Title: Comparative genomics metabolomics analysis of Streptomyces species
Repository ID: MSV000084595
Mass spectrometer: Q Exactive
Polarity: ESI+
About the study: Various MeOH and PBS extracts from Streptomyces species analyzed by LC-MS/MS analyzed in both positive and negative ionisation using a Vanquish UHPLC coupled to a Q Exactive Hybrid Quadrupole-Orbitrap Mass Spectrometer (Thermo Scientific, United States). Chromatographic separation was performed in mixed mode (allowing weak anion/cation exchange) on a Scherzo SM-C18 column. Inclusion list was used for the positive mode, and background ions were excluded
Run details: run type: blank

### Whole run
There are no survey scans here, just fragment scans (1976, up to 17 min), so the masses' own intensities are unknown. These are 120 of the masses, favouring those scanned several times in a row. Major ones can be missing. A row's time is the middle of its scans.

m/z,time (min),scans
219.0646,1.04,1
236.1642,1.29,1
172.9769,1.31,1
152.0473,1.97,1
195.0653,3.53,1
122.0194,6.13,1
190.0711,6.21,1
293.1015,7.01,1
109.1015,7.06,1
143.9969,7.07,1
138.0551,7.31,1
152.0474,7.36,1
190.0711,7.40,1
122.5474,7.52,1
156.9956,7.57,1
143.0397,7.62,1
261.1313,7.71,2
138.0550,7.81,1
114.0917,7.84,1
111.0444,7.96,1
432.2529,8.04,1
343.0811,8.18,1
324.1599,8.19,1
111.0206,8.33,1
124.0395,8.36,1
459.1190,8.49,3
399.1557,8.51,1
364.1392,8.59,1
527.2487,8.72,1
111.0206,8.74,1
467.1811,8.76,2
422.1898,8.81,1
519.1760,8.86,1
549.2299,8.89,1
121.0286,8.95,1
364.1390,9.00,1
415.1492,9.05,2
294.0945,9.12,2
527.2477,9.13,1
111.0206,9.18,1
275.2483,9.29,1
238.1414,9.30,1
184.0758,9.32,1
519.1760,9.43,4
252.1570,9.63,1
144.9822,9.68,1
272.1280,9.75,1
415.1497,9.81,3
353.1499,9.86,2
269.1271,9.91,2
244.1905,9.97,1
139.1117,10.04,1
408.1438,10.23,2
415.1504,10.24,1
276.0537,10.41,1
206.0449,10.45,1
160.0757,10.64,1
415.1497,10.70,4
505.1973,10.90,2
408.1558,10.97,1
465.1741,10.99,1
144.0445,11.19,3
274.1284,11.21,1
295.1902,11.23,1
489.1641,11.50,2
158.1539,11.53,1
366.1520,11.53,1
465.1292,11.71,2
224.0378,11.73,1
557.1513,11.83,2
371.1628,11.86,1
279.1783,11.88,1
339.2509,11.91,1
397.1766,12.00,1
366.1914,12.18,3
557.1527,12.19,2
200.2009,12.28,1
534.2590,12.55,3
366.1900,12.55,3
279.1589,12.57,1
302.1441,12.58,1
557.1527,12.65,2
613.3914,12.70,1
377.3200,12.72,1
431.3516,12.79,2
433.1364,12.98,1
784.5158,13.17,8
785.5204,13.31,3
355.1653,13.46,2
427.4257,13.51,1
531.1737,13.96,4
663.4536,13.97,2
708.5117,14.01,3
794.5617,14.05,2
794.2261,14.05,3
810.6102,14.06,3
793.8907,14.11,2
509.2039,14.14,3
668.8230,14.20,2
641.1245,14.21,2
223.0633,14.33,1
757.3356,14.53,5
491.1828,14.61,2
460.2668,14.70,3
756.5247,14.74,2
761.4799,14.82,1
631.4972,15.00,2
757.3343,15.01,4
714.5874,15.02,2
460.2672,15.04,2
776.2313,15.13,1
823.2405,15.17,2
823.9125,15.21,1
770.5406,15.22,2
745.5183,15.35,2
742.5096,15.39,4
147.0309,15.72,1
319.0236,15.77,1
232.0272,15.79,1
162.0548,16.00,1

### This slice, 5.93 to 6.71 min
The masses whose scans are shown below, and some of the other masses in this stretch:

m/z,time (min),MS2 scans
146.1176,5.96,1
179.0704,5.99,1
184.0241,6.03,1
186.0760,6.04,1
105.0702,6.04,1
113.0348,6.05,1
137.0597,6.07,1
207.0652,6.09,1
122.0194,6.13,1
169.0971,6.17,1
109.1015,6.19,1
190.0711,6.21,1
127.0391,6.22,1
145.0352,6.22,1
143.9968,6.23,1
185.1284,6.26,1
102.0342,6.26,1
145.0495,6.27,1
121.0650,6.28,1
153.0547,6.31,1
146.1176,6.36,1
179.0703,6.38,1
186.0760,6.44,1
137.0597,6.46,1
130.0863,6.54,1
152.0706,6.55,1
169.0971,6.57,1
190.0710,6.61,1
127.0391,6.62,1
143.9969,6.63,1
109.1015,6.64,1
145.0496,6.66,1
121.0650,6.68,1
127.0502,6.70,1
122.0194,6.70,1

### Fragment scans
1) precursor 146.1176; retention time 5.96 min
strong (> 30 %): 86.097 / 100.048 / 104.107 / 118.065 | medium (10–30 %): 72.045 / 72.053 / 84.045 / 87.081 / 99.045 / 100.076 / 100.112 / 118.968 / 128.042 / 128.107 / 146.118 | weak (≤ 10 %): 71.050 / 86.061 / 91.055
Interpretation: Ion formula C7H16NO2+; adduct and structure open.
Annotated peaks: 71.050: C4H7O+; 72.045: C3H6NO+; 84.045: C4H6NO+; 86.061: C4H8NO+; 86.097: C5H12N+; 87.081: C5H11O+; 100.076: C5H10NO+; 100.112: C6H14N+; 104.107: C5H14NO+; 128.107: C7H14NO+; 146.118: C7H16NO2+ precursor

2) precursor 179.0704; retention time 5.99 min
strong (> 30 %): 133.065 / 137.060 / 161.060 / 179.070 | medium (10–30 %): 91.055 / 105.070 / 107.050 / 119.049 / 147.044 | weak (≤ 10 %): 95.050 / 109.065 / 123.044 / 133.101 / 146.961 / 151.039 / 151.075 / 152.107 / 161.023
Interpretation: Ion formula C10H11O3+; adduct and structure open.
Annotated peaks: 91.055: C7H7+; 95.050: C6H7O+; 105.070: C8H9+; 107.050: C7H7O+; 109.065: C7H9O+; 119.049: C8H7O+; 123.044: C7H7O2+; 133.065: C9H9O+; 137.060: C8H9O2+; 147.044: C9H7O2+; 151.039: C8H7O3+; 151.075: C9H11O2+; 161.060: C10H9O2+; 179.070: C10H11O3+ precursor

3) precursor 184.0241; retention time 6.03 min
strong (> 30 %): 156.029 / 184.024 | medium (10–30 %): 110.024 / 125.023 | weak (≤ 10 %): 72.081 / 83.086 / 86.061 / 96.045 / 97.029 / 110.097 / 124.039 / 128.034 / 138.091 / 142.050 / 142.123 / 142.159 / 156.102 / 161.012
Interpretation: Ion C7H6NO5+, likely [M+H]+ of C7H5NO5; structure open.
Candidates for C7H5NO5 [M+H]+, with the chance of each: 0.12 Chelidamic acid, O=C(O)c1cc(=O)cc(C(=O)O)[nH]1; 0.04 6-formyloxy-4-oxo-1H-pyridine-2-carboxylic acid, O=COc1cc(=O)cc(C(=O)O)[nH]1; 0.04 Enaminomycin A, NC1=C(C(=O)O)C(=O)C2OC2C1=O; 0.80 other
Annotated peaks: 110.024: C5H4NO2+; 125.023: C6H5O3+; 128.034: C5H6NO3+; 156.029: C6H6NO4+; 184.024: C7H6NO5+ precursor

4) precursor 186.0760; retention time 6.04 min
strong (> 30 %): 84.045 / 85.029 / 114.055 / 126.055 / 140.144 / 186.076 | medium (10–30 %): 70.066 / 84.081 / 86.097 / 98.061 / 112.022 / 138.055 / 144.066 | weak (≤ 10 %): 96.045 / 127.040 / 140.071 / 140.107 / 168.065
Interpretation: Ion formula C8H12NO4+; adduct and structure open.
Annotated peaks: 70.066: C4H8N+; 84.045: C4H6NO+; 84.081: C5H10N+; 85.029: C4H5O2+; 86.097: C5H12N+; 96.045: C5H6NO+; 98.061: C5H8NO+; 114.055: C5H8NO2+; 126.055: C6H8NO2+; 127.040: C6H7O3+; 138.055: C7H8NO2+; 140.071: C7H10NO2+; 144.066: C6H10NO3+; 168.065: C8H10NO3+; 186.076: C8H12NO4+ precursor

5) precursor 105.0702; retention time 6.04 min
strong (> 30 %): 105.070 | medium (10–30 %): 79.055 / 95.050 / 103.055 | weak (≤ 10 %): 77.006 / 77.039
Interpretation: Ion formula C8H9+; adduct and structure open.

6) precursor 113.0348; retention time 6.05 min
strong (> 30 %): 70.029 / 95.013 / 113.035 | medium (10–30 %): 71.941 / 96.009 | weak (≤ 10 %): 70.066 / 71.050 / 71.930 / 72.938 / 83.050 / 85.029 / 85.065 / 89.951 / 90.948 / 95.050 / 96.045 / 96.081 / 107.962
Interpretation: Ion formula C4H5N2O2+; adduct and structure open.

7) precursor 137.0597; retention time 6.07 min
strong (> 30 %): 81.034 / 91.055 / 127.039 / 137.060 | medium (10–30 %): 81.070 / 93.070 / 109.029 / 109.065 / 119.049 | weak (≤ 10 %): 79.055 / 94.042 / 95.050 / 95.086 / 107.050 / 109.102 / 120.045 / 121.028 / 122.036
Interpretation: Ion formula C8H9O2+; adduct and structure open.
Annotated peaks: 79.055: C6H7+; 81.034: C5H5O+; 81.070: C6H9+; 91.055: C7H7+; 93.070: C7H9+; 95.050: C6H7O+; 107.050: C7H7O+; 109.029: C6H5O2+; 109.065: C7H9O+; 119.049: C8H7O+; 121.028: C7H5O2+; 137.060: C8H9O2+ precursor

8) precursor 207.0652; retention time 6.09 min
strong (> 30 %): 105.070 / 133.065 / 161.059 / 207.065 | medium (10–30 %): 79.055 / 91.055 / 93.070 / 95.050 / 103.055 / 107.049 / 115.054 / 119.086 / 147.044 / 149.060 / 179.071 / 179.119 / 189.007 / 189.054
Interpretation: Ion formula C11H11O4+; adduct and structure open. A better scan would help confirm this.
Annotated peaks: 79.055: C6H7+; 91.055: C7H7+; 93.070: C7H9+; 95.050: C6H7O+; 103.055: C8H7+; 105.070: C8H9+; 107.049: C7H7O+; 115.054: C9H7+; 119.086: C9H11+; 133.065: C9H9O+; 147.044: C9H7O2+; 149.060: C9H9O2+; 161.059: C10H9O2+; 179.071: C10H11O3+; 189.054: C11H9O3+; 207.065: C11H11O4+ precursor

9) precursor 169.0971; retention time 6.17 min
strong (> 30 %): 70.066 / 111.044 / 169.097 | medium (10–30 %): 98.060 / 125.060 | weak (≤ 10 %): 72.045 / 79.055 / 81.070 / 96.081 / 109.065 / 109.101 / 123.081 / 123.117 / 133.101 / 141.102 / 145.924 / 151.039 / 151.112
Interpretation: Ion formula C8H13N2O2+; adduct and structure open.
Annotated peaks: 70.066: C4H8N+; 72.045: C3H6NO+; 79.055: C6H7+; 81.070: C6H9+; 96.081: C6H10N+; 98.060: C5H8NO+; 109.065: C7H9O+; 111.044: C6H7O2+; 125.060: C7H9O2+; 141.102: C7H13N2O+; 169.097: C8H13N2O2+ precursor

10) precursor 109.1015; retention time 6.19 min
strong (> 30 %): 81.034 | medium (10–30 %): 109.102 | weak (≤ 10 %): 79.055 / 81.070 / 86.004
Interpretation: Best ion formula, uncertain: C8H13+. The call may need more than this one scan. Much of the strong signal is not assigned to this ion.

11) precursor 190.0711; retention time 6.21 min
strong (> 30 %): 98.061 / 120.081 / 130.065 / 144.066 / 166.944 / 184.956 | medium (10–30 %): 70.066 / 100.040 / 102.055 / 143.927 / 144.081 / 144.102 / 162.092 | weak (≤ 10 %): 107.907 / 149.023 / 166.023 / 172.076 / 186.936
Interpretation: Ion C7H12NO5+, likely [M+H]+ of C7H11NO5; structure open. Much of the strong signal is not assigned to this ion.

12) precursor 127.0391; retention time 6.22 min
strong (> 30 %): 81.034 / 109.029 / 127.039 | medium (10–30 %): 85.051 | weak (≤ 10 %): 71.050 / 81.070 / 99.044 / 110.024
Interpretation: Ion formula C6H7O3+; adduct and structure open.
Annotated peaks: 81.034: C5H5O+; 99.044: C5H7O2+; 109.029: C6H5O2+; 127.039: C6H7O3+ precursor

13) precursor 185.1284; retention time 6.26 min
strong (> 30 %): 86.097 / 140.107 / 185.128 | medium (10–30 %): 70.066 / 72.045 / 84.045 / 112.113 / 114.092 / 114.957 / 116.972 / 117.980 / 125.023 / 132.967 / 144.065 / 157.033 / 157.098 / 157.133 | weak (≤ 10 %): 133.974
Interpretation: Ion formula C9H17N2O2+; adduct and structure open.
Annotated peaks: 70.066: C4H8N+; 72.045: C3H6NO+; 84.045: C4H6NO+; 86.097: C5H12N+; 112.113: C7H14N+; 114.092: C6H12NO+; 140.107: C8H14NO+; 157.098: C7H13N2O2+; 157.133: C8H17N2O+; 185.128: C9H17N2O2+ precursor

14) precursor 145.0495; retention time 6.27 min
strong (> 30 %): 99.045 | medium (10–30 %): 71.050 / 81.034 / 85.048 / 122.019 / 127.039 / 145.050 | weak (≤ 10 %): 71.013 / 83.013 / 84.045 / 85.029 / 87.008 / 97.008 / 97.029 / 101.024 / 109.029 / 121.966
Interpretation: Ion formula C6H9O4+; adduct and structure open.
Annotated peaks: 71.050: C4H7O+; 81.034: C5H5O+; 85.029: C4H5O2+; 99.045: C5H7O2+; 127.039: C6H7O3+; 145.050: C6H9O4+ precursor

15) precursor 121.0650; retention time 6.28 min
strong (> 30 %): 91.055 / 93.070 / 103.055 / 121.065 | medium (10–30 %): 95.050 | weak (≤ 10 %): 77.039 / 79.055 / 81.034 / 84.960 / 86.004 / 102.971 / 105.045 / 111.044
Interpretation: Ion formula C8H9O+; adduct and structure open.
Annotated peaks: 79.055: C6H7+; 91.055: C7H7+; 93.070: C7H9+; 95.050: C6H7O+; 103.055: C8H7+; 121.065: C8H9O+ precursor

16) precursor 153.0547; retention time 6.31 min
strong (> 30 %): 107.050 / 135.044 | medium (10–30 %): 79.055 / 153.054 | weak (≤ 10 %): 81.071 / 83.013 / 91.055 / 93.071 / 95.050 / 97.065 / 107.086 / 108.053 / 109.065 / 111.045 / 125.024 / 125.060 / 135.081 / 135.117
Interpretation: Ion formula C8H9O3+; adduct and structure open.
Annotated peaks: 79.055: C6H7+; 81.071: C6H9+; 95.050: C6H7O+; 97.065: C6H9O+; 107.050: C7H7O+; 111.045: C6H7O2+; 125.024: C6H5O3+; 125.060: C7H9O2+; 135.044: C8H7O2+; 153.054: C8H9O3+ precursor

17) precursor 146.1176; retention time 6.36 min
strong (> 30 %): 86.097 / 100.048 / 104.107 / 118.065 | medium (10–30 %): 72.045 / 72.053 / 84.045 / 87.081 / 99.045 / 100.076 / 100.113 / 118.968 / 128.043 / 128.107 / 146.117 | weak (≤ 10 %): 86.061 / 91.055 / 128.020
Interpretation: Ion formula C7H16NO2+; adduct and structure open.
Annotated peaks: 72.045: C3H6NO+; 84.045: C4H6NO+; 86.061: C4H8NO+; 86.097: C5H12N+; 87.081: C5H11O+; 100.076: C5H10NO+; 100.113: C6H14N+; 104.107: C5H14NO+; 128.107: C7H14NO+; 146.117: C7H16NO2+ precursor

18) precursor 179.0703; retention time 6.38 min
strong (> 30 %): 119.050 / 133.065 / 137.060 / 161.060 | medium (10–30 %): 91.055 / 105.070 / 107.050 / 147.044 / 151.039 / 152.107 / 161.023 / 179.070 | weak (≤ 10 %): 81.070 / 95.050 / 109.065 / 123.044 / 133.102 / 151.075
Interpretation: Ion formula C10H11O3+; adduct and structure open.
Annotated peaks: 81.070: C6H9+; 91.055: C7H7+; 95.050: C6H7O+; 105.070: C8H9+; 107.050: C7H7O+; 109.065: C7H9O+; 119.050: C8H7O+; 123.044: C7H7O2+; 133.065: C9H9O+; 137.060: C8H9O2+; 147.044: C9H7O2+; 151.039: C8H7O3+; 151.075: C9H11O2+; 161.060: C10H9O2+; 179.070: C10H11O3+ precursor

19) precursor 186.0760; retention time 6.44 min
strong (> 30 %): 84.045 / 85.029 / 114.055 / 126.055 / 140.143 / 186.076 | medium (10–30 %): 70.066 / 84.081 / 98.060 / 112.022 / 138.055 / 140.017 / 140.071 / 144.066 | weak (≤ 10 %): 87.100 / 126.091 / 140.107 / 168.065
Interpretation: Ion formula C8H12NO4+; adduct and structure open.
Annotated peaks: 70.066: C4H8N+; 84.045: C4H6NO+; 84.081: C5H10N+; 85.029: C4H5O2+; 98.060: C5H8NO+; 114.055: C5H8NO2+; 126.055: C6H8NO2+; 138.055: C7H8NO2+; 140.071: C7H10NO2+; 144.066: C6H10NO3+; 168.065: C8H10NO3+; 186.076: C8H12NO4+ precursor

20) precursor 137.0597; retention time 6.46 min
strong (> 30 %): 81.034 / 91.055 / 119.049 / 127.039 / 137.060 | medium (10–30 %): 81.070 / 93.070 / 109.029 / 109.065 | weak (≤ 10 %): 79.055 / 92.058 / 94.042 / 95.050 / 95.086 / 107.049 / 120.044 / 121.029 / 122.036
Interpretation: Ion formula C8H9O2+; adduct and structure open.
Annotated peaks: 79.055: C6H7+; 81.034: C5H5O+; 81.070: C6H9+; 91.055: C7H7+; 93.070: C7H9+; 95.050: C6H7O+; 107.049: C7H7O+; 109.029: C6H5O2+; 109.065: C7H9O+; 119.049: C8H7O+; 121.029: C7H5O2+; 137.060: C8H9O2+ precursor

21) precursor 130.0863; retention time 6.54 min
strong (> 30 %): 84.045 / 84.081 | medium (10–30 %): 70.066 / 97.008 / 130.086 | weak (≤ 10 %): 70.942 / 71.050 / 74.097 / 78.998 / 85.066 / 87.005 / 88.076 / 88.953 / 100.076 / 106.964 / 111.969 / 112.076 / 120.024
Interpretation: Ion C6H12NO2+, likely [M+H]+ of C6H11NO2; structure open.
Annotated peaks: 70.066: C4H8N+; 71.050: C4H7O+; 84.045: C4H6NO+; 84.081: C5H10N+; 112.076: C6H10NO+; 130.086: C6H12NO2+ precursor

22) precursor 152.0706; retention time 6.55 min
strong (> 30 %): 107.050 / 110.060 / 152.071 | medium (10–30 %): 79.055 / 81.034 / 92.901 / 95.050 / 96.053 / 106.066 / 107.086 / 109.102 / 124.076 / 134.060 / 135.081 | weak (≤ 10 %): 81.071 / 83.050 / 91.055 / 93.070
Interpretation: Ion formula C8H10NO2+; adduct and structure open.
Annotated peaks: 79.055: C6H7+; 81.034: C5H5O+; 81.071: C6H9+; 83.050: C5H7O+; 91.055: C7H7+; 93.070: C7H9+; 95.050: C6H7O+; 106.066: C7H8N+; 107.050: C7H7O+; 110.060: C6H8NO+; 124.076: C7H10NO+; 134.060: C8H8NO+; 152.071: C8H10NO2+ precursor

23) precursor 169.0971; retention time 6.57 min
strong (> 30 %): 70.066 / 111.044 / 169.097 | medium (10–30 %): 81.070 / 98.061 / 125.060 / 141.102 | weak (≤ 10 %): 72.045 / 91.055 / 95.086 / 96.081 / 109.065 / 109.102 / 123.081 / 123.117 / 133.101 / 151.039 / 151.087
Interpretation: Ion formula C8H13N2O2+; adduct and structure open.
Annotated peaks: 70.066: C4H8N+; 72.045: C3H6NO+; 81.070: C6H9+; 91.055: C7H7+; 95.086: C7H11+; 96.081: C6H10N+; 98.061: C5H8NO+; 109.065: C7H9O+; 111.044: C6H7O2+; 125.060: C7H9O2+; 141.102: C7H13N2O+; 151.087: C8H11N2O+; 169.097: C8H13N2O2+ precursor

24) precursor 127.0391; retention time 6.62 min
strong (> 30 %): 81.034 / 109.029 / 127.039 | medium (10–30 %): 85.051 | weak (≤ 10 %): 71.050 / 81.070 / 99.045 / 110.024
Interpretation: Ion formula C6H7O3+; adduct and structure open.
Annotated peaks: 71.050: C4H7O+; 81.034: C5H5O+; 99.045: C5H7O2+; 109.029: C6H5O2+; 127.039: C6H7O3+ precursor

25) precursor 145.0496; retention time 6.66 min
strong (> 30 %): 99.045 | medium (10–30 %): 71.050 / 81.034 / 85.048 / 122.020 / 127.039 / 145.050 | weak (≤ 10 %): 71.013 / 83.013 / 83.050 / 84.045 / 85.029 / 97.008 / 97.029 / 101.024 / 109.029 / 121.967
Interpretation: Ion formula C6H9O4+; adduct and structure open.
Annotated peaks: 71.050: C4H7O+; 81.034: C5H5O+; 83.013: C4H3O2+; 85.029: C4H5O2+; 99.045: C5H7O2+; 127.039: C6H7O3+; 145.050: C6H9O4+ precursor

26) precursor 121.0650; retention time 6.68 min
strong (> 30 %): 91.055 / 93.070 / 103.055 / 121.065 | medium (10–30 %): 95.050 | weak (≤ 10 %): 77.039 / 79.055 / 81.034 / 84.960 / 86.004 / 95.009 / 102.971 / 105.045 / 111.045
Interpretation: Ion formula C8H9O+; adduct and structure open.
Annotated peaks: 91.055: C7H7+; 93.070: C7H9+; 95.050: C6H7O+; 103.055: C8H7+; 121.065: C8H9O+ precursor

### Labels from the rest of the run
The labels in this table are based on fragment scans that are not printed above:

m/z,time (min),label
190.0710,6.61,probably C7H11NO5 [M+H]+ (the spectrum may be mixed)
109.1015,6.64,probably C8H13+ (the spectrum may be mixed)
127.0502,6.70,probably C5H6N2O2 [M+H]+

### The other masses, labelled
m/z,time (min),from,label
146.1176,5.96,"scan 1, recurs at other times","C7H16NO2+ (perhaps background, or a peak's tail)"
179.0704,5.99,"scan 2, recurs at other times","C10H11O3+ (perhaps background, or a peak's tail)"
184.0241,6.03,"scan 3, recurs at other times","probably C7H5NO5 [M+H]+ (perhaps background, or a peak's tail)"
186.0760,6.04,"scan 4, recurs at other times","C8H12NO4+ (perhaps background, or a peak's tail)"
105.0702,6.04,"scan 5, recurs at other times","probably C8H9+ (perhaps background, or a peak's tail)"
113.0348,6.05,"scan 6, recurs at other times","probably C4H5N2O2+ (perhaps background, or a peak's tail)"
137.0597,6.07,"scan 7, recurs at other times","C8H9O2+ (perhaps background, or a peak's tail)"
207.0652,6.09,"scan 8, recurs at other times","probably C11H11O4+ (perhaps background, or a peak's tail)"
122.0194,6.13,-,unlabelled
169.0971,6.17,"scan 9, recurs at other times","C8H13N2O2+ (perhaps background, or a peak's tail)"
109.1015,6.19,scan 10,tentatively C8H13+ (the spectrum may be mixed)
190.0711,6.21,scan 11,probably C7H11NO5 [M+H]+ (the spectrum may be mixed)
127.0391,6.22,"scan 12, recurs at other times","C6H7O3+ (perhaps background, or a peak's tail)"
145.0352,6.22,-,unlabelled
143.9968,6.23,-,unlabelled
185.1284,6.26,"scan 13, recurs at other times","C9H17N2O2+ (perhaps background, or a peak's tail)"
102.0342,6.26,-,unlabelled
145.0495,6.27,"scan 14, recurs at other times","C6H9O4+ (perhaps background, or a peak's tail)"
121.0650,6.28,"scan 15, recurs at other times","C8H9O+ (perhaps background, or a peak's tail)"
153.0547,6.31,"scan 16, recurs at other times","C8H9O3+ (perhaps background, or a peak's tail)"
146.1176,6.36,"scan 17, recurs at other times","C7H16NO2+ (perhaps background, or a peak's tail)"
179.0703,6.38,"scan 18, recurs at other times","C10H11O3+ (perhaps background, or a peak's tail)"
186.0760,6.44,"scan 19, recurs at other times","C8H12NO4+ (perhaps background, or a peak's tail)"
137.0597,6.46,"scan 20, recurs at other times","C8H9O2+ (perhaps background, or a peak's tail)"
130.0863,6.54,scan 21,probably C6H11NO2 [M+H]+
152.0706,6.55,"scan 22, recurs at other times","C8H10NO2+ (perhaps background, or a peak's tail)"
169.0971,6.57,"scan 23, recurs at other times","C8H13N2O2+ (perhaps background, or a peak's tail)"
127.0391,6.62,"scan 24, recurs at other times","C6H7O3+ (perhaps background, or a peak's tail)"
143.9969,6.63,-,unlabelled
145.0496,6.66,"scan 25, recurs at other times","C6H9O4+ (perhaps background, or a peak's tail)"
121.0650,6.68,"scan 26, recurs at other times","C8H9O+ (perhaps background, or a peak's tail)"
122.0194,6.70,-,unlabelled